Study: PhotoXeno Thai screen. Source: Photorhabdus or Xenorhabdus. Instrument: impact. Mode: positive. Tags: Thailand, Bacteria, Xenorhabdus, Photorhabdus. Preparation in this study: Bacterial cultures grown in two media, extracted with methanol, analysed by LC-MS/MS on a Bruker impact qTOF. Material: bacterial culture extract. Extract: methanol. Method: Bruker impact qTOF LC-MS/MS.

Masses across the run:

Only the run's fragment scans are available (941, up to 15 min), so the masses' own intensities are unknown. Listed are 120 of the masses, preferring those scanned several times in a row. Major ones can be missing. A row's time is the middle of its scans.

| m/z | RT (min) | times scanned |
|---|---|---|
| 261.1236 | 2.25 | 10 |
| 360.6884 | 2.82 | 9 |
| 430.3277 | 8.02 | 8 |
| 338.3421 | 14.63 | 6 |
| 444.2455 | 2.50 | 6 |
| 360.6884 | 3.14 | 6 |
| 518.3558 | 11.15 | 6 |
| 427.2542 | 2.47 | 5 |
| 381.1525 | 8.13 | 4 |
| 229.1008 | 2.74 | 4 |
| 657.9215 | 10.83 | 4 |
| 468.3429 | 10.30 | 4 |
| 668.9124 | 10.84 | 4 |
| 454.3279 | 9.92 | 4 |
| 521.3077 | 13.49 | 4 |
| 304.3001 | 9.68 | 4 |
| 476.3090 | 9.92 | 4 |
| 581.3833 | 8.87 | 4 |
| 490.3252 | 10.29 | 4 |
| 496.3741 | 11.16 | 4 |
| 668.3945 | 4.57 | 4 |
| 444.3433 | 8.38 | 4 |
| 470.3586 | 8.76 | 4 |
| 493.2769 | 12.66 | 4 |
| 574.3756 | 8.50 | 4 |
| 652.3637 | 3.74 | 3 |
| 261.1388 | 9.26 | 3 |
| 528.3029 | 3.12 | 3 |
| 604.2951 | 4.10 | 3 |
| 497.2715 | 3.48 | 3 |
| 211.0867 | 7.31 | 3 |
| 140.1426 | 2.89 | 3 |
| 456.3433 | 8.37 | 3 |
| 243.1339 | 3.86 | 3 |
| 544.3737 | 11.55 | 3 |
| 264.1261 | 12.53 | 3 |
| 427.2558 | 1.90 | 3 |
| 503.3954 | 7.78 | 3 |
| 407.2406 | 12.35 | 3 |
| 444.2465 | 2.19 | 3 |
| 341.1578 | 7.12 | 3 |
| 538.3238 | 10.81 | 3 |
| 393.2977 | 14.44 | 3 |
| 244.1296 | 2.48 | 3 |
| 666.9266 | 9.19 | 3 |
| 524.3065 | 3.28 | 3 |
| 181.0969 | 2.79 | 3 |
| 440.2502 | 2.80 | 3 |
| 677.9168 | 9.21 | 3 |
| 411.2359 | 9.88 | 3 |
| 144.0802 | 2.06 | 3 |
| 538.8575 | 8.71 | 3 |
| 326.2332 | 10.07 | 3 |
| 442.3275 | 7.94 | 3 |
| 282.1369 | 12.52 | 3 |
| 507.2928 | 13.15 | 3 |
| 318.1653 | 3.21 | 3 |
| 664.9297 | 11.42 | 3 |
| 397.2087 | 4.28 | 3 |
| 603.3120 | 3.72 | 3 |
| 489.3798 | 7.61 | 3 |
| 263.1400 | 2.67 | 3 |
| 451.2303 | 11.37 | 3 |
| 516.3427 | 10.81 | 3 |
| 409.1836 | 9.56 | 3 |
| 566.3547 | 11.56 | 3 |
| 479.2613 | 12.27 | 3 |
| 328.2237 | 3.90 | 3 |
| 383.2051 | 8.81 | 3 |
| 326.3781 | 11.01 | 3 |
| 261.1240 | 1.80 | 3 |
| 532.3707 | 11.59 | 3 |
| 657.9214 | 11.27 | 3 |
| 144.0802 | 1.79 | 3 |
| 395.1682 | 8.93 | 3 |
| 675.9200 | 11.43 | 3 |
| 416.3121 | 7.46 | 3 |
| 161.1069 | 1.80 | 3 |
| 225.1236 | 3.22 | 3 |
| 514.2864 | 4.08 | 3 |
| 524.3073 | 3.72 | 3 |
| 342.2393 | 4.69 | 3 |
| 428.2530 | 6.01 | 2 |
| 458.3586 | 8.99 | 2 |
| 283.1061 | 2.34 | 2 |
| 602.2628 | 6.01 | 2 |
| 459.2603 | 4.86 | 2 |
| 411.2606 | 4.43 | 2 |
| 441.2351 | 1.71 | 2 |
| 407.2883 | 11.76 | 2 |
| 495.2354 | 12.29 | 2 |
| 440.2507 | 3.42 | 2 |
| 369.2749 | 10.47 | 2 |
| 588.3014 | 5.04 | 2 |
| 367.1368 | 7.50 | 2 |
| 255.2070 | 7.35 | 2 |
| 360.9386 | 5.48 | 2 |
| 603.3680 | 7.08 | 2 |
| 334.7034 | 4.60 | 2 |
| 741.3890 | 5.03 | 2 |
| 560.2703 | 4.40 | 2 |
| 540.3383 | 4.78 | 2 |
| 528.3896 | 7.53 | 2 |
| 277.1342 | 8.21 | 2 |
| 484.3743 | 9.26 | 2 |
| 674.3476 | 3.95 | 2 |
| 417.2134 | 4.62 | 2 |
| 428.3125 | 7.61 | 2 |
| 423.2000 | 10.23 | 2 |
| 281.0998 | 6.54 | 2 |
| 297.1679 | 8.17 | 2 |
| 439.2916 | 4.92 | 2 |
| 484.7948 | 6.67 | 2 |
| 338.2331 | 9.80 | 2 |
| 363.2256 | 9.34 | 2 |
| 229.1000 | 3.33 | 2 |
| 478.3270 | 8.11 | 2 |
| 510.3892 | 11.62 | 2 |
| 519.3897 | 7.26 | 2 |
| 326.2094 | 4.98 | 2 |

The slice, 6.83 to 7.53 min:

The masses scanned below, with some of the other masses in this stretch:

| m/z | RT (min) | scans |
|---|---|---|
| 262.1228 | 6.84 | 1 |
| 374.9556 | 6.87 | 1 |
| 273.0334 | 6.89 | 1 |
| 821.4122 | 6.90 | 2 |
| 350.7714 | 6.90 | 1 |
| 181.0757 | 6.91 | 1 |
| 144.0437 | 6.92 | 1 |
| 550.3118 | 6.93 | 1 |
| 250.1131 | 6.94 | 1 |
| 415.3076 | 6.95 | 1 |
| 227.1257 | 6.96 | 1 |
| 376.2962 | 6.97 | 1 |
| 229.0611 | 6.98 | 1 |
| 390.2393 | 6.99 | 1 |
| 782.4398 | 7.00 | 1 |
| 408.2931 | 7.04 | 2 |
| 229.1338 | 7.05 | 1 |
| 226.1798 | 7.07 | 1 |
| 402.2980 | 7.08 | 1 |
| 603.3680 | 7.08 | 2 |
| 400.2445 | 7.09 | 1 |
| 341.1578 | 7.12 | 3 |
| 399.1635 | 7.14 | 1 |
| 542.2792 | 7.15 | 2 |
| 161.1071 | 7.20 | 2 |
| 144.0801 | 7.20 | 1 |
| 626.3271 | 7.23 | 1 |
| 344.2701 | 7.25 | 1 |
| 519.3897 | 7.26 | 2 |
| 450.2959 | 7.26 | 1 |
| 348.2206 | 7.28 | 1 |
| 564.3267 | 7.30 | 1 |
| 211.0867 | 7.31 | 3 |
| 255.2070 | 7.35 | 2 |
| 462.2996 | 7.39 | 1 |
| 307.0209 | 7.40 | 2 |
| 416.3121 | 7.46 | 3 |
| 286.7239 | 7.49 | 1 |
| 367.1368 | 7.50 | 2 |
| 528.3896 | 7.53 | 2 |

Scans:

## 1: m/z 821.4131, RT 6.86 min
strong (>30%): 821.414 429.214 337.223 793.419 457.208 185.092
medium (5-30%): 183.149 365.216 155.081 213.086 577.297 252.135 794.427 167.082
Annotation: Fragments: 793.419 C40H57N8O9+, 183.149 C10H19N2O+, 167.082 C8H11N2O2+, 155.081 C7H11N2O2+. C41H57N8O10+; most likely C41H56N8O10 as [M+H]+. No structure assigned.

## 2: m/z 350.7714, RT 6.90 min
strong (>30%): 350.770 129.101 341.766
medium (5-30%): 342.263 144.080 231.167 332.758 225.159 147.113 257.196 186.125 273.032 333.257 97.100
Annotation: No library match. Formula: undetermined. Precursor loses H2O to 332.758. Fragments with one fitting formula: 97.100 C7H13+.

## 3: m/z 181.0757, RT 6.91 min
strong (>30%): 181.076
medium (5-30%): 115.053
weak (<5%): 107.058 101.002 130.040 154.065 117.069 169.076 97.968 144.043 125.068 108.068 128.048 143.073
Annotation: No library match. Formula candidates: C12H9N2+ 0.61. The first would be C12H8N2 as [M+H]+. Assuming C12H9N2+: fragment formulas: 154.065 C11H8N+, 115.053 C9H7+. Precursor loses HCN to 154.065.

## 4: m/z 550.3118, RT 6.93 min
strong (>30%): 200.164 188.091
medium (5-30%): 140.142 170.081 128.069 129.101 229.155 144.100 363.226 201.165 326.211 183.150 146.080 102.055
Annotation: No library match. Formula: undetermined. Fragments with one fitting formula: 140.142 C9H18N+, 102.055 C4H8NO2+.

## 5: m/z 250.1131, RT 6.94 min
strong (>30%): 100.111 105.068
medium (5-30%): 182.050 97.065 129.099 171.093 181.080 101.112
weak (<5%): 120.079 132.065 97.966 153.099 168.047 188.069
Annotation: Ion formula probably C11H16N5S+. A better scan would help confirm this.

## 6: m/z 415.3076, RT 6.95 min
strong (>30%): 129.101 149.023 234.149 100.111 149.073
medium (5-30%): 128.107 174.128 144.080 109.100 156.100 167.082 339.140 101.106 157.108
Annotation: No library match. Formula: undetermined. Fragments with one fitting formula: 101.106 C5H13N2+, 100.111 C6H14N+.

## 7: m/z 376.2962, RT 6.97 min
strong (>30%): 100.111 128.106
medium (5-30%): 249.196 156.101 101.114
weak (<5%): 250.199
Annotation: Peaks explained: 249.196 C15H25N2O+, 156.101 C8H14NO2+, 128.106 C7H14NO+, 100.111 C6H14N+. C22H38N3O2+; most likely C22H37N3O2 as [M+H]+. No structure assigned. Likely class: Carboxylic acids and derivatives.
Ranked candidates for C22H37N3O2 [M+H]+:
CNC(CC(C)C)C(=O)N(C)C(CC(C)C)C(=O)NCCc1ccccc1 (in silico): 0.15
something else: 0.85

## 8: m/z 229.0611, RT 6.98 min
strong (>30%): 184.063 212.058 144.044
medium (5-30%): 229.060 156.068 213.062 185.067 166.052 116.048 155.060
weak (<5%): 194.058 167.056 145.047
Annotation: C12H9N2O3+; most likely C12H8N2O3 as [M+H]+. No structure assigned. A better scan would help confirm this.
Ranked candidates for C12H8N2O3 [M+H]+:
1,6-dihydroxyphenazin-5-ium-5-olate, [O-][n+]1c2cccc(O)c2nc2cccc(O)c21: 0.21
3,6-dihydroxyphenazin-5-ium-5-olate, [O-][n+]1c2cc(O)ccc2nc2cccc(O)c21: 0.10
something else: 0.69

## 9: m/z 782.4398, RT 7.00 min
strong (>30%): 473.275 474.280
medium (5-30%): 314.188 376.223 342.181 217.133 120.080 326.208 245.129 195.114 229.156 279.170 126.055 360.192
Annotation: Fragment formulas: 229.156 C16H21O+, 217.133 C13H17N2O+, 126.055 C6H8NO2+. Ion formula probably C40H60N7O9+.

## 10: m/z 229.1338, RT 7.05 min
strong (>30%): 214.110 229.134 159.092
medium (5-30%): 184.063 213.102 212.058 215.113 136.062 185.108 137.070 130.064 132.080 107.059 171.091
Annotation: Fragments: 213.102 C13H13N2O+, 185.108 C12H13N2+, 159.092 C10H11N2+, 137.070 C7H9N2O+. [M+H]+ of C14H16N2O; best candidate, uncertain: Aureusimine B, CC(C)c1ncc(Cc2ccccc2)[nH]c1=O.
Ranked candidates for C14H16N2O [M+H]+:
Aureusimine B, CC(C)c1ncc(Cc2ccccc2)[nH]c1=O: 0.69
something else: 0.31

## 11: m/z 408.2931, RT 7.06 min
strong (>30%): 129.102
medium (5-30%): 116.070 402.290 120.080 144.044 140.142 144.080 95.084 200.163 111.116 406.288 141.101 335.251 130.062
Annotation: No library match. Formula: undetermined. Fragments with one fitting formula: 140.142 C9H18N+, 116.070 C5H10NO2+, 111.116 C8H15+.

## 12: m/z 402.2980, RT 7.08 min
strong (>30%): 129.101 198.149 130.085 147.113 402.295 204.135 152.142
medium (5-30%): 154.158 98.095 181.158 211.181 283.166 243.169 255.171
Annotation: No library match. Formula: undetermined. Fragments with one fitting formula: 154.158 C10H20N+, 98.095 C6H12N+.

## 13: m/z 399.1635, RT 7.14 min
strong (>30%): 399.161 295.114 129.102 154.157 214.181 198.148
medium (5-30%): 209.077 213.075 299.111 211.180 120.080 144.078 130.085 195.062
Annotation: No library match. Formula: undetermined. Fragments with one fitting formula: 154.157 C10H20N+.

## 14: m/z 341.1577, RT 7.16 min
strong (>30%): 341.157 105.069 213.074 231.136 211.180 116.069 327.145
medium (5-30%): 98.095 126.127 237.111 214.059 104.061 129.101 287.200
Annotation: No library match. Formula candidates: C18H21N4O3+ 0.20. Fragments with one fitting formula: 126.127 C8H16N+, 116.069 C5H10NO2+, 98.095 C6H12N+.

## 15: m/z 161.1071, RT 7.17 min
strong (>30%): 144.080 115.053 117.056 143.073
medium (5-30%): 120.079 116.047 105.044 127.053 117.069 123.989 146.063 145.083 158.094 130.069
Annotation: Fragment formulas: 144.080 C10H10N+, 117.069 C9H9+, 116.047 C8H6N+, 115.053 C9H7+, 105.044 C6H5N2+. Composition C10H13N2+; not identified further.
Ranked candidates for C10H12N2 [M+H]+:
Tryptamine, NCCc1c[nH]c2ccccc12: 0.22
Anatabine, C1=CCC(c2cccnc2)NC1: 0.10
something else: 0.68

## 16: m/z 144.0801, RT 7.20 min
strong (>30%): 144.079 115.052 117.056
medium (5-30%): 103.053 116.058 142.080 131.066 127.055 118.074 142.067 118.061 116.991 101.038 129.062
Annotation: Ion formula probably C10H10N+. Another ion of the same compound would help confirm this.

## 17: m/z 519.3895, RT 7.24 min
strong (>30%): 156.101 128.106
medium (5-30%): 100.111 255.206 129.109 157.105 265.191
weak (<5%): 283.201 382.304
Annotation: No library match. Formula candidates: C34H51N2O2+ 0.14. Fragments with one fitting formula: 100.111 C6H14N+.

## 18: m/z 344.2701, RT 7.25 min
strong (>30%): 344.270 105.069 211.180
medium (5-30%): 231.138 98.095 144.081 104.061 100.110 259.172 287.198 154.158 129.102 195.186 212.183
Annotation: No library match. Formula: undetermined. Fragments with one fitting formula: 154.158 C10H20N+, 100.110 C6H14N+, 98.095 C6H12N+.

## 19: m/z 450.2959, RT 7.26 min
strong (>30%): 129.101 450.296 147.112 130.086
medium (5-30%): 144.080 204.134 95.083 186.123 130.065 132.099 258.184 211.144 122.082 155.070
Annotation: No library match. Formula: undetermined.

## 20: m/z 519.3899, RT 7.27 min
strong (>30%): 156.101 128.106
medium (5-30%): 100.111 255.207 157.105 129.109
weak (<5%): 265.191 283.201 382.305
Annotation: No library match. Formula candidates: C34H51N2O2+ 0.21. Fragments with one fitting formula: 100.111 C6H14N+.

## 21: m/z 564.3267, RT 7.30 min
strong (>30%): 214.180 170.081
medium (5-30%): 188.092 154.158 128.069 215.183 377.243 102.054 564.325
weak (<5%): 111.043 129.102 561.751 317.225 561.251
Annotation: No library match. Formula: undetermined. Fragments with one fitting formula: 154.158 C10H20N+, 102.054 C4H8NO2+.

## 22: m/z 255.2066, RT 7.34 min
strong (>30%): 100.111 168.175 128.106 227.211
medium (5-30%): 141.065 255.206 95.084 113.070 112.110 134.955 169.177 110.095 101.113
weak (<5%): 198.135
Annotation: Fragment formulas: 227.211 C13H27N2O+, 168.175 C11H22N+, 128.106 C7H14NO+, 100.111 C6H14N+. Composition C14H27N2O2+; not identified further.

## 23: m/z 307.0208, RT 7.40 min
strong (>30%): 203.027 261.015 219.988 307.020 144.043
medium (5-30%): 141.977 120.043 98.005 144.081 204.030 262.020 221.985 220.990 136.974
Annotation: Assigned product ions: 261.015 C12H9N2OS2+, 219.988 C10H6NOS2+, 144.043 C9H6NO+, 141.977 C5H4NS2+. [M+H]+ of C13H10N2O3S2; best candidate, uncertain: O=C(O)C1CSC(c2csc(-c3ccccc3O)n2)=N1.
Ranked candidates for C13H10N2O3S2 [M+H]+:
O=C(O)C1CSC(c2csc(-c3ccccc3O)n2)=N1: 0.68
something else: 0.32

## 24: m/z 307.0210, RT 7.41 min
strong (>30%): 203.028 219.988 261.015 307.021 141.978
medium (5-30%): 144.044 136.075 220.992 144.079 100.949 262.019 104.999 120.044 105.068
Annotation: Assigned ions: 261.015 C12H9N2OS2+, 219.988 C10H6NOS2+. Composition C13H11N2O3S2+; not identified further.

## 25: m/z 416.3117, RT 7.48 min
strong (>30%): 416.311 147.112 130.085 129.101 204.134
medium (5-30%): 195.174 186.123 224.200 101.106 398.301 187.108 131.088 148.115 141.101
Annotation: Assigned ions: 204.134 C8H18N3O3+, 147.112 C6H15N2O2+, 130.085 C6H12NO2+. C21H42N3O5+; most likely C21H41N3O5 as [M+H]+. No structure assigned.
Ranked candidates for C21H41N3O5 [M+H]+:
CCCCCCCCCCC(O)CC(=O)NCC(=O)NC(CCCCN)C(=O)O (in silico): 0.20
something else: 0.80

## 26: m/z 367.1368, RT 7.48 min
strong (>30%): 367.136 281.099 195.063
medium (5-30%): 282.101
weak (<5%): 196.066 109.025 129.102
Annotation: Composition C16H24NaO8+; not identified further.

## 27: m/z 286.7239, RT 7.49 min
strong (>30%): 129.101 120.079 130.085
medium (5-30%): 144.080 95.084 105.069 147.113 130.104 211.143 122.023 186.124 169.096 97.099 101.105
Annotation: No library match. Formula: undetermined.

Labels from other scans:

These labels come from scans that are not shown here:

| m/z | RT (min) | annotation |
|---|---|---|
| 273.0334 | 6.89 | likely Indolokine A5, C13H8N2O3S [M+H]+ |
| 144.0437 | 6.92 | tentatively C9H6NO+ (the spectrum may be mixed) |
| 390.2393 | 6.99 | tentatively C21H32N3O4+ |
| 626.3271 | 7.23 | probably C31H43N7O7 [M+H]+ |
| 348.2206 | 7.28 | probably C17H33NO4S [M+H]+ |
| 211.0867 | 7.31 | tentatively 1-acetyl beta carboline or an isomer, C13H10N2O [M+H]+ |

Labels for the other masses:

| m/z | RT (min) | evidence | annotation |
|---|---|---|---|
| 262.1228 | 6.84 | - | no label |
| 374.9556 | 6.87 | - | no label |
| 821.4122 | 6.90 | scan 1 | probably C41H56N8O10 [M+H]+ |
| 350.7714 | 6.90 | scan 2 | no label |
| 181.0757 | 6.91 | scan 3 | no label |
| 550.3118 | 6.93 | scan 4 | no label |
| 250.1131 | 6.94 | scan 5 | tentatively C11H16N5S+ |
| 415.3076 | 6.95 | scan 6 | no label |
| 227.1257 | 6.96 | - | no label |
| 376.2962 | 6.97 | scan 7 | probably C22H37N3O2 [M+H]+ |
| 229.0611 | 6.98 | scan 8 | probably C12H8N2O3 [M+H]+ |
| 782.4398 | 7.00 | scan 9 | tentatively C40H60N7O9+ |
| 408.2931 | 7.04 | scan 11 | no label |
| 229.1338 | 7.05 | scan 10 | tentatively Aureusimine B, C14H16N2O [M+H]+ |
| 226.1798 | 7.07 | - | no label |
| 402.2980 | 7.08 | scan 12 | no label |
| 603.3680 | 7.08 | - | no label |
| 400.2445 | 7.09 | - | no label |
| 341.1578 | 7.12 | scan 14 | no label |
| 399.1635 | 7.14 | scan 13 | no label |
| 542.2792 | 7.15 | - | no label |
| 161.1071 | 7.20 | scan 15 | C10H13N2+ |
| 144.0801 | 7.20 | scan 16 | tentatively C10H10N+ |
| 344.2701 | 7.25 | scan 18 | no label |
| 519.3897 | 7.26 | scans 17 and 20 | no label |
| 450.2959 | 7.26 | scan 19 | no label |
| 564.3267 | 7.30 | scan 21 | no label |
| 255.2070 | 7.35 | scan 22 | C14H27N2O2+ |
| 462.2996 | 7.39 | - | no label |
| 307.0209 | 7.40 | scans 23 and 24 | tentatively O=C(O)C1CSC(c2csc(-c3ccccc3O)n2)=N1, C13H10N2O3S2 [M+H]+ |
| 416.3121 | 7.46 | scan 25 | probably C21H41N3O5 [M+H]+ |
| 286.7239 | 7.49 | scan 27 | no label |
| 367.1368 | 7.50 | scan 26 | C16H24NaO8+ |
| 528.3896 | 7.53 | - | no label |